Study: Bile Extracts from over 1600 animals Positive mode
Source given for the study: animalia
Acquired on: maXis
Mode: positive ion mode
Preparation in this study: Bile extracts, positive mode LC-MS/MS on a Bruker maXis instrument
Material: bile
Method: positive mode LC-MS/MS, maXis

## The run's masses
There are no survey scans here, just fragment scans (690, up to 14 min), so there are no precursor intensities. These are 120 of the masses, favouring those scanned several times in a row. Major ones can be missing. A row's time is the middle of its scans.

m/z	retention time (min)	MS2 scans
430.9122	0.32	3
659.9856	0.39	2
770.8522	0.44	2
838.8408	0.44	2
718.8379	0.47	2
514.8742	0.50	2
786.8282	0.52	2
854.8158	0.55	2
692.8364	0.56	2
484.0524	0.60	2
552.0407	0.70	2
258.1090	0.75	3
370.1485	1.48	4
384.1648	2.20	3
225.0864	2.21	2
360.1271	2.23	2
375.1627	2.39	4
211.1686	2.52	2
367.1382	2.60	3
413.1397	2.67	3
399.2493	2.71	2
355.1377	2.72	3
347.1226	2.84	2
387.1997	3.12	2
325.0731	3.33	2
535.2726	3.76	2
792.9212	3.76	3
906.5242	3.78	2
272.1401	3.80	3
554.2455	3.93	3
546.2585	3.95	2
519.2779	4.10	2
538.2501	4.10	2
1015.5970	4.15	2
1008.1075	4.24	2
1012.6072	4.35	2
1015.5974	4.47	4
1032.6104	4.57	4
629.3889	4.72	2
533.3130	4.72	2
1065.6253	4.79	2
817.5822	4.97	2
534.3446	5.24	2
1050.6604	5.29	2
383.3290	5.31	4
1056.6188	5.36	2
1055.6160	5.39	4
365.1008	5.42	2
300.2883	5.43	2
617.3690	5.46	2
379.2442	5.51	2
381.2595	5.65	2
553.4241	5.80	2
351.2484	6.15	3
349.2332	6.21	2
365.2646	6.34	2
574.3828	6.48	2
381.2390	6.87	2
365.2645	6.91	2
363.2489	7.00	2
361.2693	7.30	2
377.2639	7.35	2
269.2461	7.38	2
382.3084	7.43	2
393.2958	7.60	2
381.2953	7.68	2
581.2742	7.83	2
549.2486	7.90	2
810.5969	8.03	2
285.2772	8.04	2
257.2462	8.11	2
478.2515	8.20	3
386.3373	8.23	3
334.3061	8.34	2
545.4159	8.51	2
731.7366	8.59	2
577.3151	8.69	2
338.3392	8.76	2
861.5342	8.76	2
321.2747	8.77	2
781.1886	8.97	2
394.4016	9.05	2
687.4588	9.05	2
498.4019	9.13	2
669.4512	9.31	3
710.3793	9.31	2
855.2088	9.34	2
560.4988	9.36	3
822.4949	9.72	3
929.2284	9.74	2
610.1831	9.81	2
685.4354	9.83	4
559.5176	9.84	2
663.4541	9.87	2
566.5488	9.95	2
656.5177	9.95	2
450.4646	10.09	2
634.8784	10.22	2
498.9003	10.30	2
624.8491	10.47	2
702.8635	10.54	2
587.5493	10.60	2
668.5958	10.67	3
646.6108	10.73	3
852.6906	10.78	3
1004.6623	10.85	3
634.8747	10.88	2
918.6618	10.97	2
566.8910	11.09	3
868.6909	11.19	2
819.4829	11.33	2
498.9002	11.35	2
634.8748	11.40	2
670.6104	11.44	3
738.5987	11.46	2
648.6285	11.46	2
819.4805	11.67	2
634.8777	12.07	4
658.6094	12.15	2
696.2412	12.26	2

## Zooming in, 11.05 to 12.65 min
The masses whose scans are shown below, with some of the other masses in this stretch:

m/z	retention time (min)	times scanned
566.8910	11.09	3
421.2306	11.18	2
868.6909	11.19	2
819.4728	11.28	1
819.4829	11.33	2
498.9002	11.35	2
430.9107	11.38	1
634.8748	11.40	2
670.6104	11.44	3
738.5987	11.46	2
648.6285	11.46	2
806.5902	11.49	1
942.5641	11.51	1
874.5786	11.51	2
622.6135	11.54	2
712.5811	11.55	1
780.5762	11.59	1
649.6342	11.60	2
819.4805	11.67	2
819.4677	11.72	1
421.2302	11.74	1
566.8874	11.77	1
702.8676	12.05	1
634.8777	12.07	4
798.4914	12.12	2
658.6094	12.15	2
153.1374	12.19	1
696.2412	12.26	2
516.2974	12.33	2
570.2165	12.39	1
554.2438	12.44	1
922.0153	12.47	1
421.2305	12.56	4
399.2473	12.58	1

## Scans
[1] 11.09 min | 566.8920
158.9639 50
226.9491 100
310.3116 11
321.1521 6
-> Likely salt cluster ion. A better scan would help confirm this.

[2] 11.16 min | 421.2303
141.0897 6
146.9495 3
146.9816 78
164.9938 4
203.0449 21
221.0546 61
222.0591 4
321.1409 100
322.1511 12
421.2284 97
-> Likely formula C18H39O7P ([M+Na]+, ion C18H39NaO7P+).
Ranked candidates for C18H39O7P [M+Na]+:
- Tri(butoxyethyl)phosphate, CCCCOCCOP(=O)(OCCOCCCC)OCCOCCCC (0.17)
- something else (0.83)
Fragment ions:
- 146.9816 C2H5NaO4P+
- 221.0546 C6H15NaO5P+
- 321.1409 C12H27NaO6P+ (C6H12O lost)
- 421.2284 C18H39NaO7P+ precursor

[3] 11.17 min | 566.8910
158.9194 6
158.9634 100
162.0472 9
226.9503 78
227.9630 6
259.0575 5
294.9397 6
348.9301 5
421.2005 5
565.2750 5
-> Likely salt cluster ion.

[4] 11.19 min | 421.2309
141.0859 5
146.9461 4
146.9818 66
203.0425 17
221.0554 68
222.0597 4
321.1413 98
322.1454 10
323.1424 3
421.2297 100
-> Composition C18H39NaO7P+; not identified further. Class: Organic phosphoric acids and derivatives.
Fragment ions:
- 146.9818 C2H5NaO4P+
- 203.0425 C6H13NaO4P+
- 321.1413 C12H27NaO6P+ (C6H12O lost)
- 421.2297 C18H39NaO7P+ precursor

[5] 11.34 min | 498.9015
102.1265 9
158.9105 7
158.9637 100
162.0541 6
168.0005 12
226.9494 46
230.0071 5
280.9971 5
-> Likely salt cluster ion. A better scan would help confirm this.

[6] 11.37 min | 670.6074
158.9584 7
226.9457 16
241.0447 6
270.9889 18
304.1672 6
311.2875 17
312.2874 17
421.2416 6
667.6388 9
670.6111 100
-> Best ion formula, uncertain: C44H80NO3+. A better scan would help confirm this.

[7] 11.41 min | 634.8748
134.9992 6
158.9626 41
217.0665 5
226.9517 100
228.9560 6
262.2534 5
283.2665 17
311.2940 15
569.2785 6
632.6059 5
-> Likely salt cluster ion.

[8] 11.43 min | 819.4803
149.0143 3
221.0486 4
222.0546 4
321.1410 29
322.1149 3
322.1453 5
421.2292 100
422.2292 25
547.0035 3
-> Best ion formula, uncertain: C36H78NaO14P2+. Another ion of the same compound would help confirm this.

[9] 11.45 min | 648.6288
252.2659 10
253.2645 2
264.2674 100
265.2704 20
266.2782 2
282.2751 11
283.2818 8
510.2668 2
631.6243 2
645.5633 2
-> Likely the lipid Cer 42:2;O2 (C42H81NO3, [M+H]+). A better scan would help confirm this.
Fragment ions:
- 252.2659 C17H34N+
- 264.2674 C18H34N+

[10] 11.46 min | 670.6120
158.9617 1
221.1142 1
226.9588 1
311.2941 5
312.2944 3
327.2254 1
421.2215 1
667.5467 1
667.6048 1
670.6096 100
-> Appears at about the same time as scan 9, and the two masses fit one molecule, C42H81NO3, as [M+H]+ there and [M+Na]+ here. Without that clue: Best ion formula, uncertain: C44H80NO3+. A better scan would help confirm this.

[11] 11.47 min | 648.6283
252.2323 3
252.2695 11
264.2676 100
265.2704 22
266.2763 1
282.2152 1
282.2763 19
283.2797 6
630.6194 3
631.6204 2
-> Cer 18:1;O2/24:1, C42H81NO3, [M+H]+; ceramide by its class-specific fragments.
Fragment ions:
- 252.2695 C17H34N+
- 264.2676 C18H34N+
- 282.2763 C18H36NO+

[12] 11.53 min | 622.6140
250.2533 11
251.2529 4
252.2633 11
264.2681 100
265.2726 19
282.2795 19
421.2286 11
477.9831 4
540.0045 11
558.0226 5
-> ceramide; Cer 18:1;O2/22:0; C40H79NO3; [M+H]+.
Fragment ions:
- 250.2533 C17H32N+
- 264.2681 C18H34N+
- 282.2795 C18H36NO+

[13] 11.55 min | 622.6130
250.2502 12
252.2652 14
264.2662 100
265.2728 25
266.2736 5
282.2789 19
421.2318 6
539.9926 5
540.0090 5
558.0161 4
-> Cer 18:1;O2/22:0, C40H79NO3, [M+H]+; ceramide by its class-specific fragments.
Fragment ions:
- 264.2662 C18H34N+
- 282.2789 C18H36NO+

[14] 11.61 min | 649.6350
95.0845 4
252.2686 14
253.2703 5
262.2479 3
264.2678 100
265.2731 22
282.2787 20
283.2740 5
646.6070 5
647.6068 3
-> Likely the lipid Cer 42:2;O2 (C42H81NO3, [M+H]+). The selected precursor is its M+1 isotope peak.

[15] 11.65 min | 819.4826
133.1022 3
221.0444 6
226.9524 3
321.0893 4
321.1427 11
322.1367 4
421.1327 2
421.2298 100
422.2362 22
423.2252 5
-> Composition C36H78NaO14P2+; not identified further. Class: Organic phosphoric acids and derivatives.

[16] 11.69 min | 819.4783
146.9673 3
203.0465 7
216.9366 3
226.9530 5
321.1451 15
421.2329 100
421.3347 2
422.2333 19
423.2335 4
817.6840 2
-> Composition C36H78NaO14P2+; not identified further. Class: Organic phosphoric acids and derivatives.

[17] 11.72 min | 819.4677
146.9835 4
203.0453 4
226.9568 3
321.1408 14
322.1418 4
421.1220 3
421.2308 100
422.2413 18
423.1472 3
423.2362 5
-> Composition C36H78NaO14P2+; not identified further.

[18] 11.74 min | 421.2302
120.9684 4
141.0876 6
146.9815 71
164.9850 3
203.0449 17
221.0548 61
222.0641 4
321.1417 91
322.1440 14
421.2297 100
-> Composition C18H39NaO7P+; not identified further.
Fragment ions:
- 120.9684 C2H2O4P+
- 141.0876 C6H14NaO2+
- 146.9815 C2H5NaO4P+
- 221.0548 C6H15NaO5P+
- 321.1417 C12H27NaO6P+ (C6H12O lost)
- 421.2297 C18H39NaO7P+ precursor

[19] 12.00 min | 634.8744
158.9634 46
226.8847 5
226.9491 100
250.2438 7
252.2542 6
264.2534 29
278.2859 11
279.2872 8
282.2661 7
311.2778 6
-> Likely salt cluster ion. A better scan would help confirm this.

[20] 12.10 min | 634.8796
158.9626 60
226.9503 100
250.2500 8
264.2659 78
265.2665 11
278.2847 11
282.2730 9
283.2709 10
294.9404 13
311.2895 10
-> Likely salt cluster ion. A better scan would help confirm this.

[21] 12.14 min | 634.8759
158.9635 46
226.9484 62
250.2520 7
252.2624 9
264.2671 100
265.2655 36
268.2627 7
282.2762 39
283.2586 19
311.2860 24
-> Likely salt cluster ion. A better scan would help confirm this.

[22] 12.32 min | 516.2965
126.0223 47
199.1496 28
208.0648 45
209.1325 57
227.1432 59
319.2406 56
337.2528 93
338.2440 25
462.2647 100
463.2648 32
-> C26H45NO7S, [M+H]+: Taurocholic acid or an isomer (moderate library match). CC(CCC(=O)NCCS(=O)(=O)O)C1CCC2C3C(O)CC4CC(O)CCC4(C)C3CC(O)C12C.
Fragment ions:
- 126.0223 C2H8NO3S+
- 208.0648 C7H14NO4S+
- 209.1325 C16H17+
- 227.1432 C16H19O+
- 319.2406 C24H31+
- 462.2647 C26H40NO4S+ (3 H2O lost)

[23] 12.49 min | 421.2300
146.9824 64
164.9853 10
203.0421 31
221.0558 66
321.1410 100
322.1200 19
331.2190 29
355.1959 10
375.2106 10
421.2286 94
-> Tentatively Tri(butoxyethyl)phosphate, CCCCOCCOP(=O)(OCCOCCCC)OCCOCCCC (C18H39O7P, [M+Na]+).
Ranked candidates for C18H39O7P [M+Na]+:
- Tri(butoxyethyl)phosphate, CCCCOCCOP(=O)(OCCOCCCC)OCCOCCCC (0.64)
- something else (0.36)
Fragment ions:
- 146.9824 C2H5NaO4P+
- 321.1410 C12H27NaO6P+ (C6H12O lost)
- 421.2286 C18H39NaO7P+ precursor

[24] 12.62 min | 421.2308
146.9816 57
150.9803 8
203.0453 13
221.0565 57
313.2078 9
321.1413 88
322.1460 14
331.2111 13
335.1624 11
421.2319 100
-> C18H39O7P, [M+Na]+: Tri(butoxyethyl)phosphate or an isomer (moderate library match). CCCCOCCOP(=O)(OCCOCCCC)OCCOCCCC.
Fragment ions:
- 146.9816 C2H5NaO4P+
- 321.1413 C12H27NaO6P+ (C6H12O lost)
- 421.2319 C18H39NaO7P+ precursor

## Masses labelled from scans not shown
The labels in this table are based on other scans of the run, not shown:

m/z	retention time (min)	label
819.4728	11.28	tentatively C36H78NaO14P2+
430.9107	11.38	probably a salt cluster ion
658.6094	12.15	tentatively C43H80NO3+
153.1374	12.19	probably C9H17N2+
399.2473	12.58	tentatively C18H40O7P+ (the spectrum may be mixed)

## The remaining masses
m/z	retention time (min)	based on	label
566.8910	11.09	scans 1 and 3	probably a salt cluster ion
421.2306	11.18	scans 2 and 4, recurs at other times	probably C18H39O7P [M+Na]+ (perhaps background, or a peak's tail)
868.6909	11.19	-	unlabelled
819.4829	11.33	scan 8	tentatively C36H78NaO14P2+
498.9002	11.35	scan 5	probably a salt cluster ion
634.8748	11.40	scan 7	probably a salt cluster ion
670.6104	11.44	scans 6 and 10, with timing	tentatively C44H80NO3+, though it may just be [M+Na]+ of the molecule that gives 648.6285 (likely Cer 42:2;O2)
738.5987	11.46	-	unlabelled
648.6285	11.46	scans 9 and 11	likely Cer 42:2;O2, C42H81NO3 [M+H]+
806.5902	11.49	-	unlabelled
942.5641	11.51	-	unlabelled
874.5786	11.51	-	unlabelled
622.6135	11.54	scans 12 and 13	Cer 18:1;O2/22:0, C40H79NO3 [M+H]+
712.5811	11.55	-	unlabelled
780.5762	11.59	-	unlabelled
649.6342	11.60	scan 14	perhaps an isotope peak of C42H82NO3+
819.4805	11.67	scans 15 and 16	C36H78NaO14P2+
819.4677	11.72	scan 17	C36H78NaO14P2+
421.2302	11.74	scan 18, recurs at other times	C18H39NaO7P+ (perhaps background, or a peak's tail)
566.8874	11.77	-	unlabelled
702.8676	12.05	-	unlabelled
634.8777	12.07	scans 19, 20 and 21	probably a salt cluster ion
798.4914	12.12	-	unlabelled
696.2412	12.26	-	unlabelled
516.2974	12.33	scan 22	tentatively Taurocholic acid or an isomer, C26H45NO7S [M+H]+
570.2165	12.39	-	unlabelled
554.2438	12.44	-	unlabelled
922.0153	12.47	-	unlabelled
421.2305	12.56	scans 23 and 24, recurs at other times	tentatively Tri(butoxyethyl)phosphate, C18H39O7P [M+Na]+, usually a lab contaminant (perhaps background, or a peak's tail)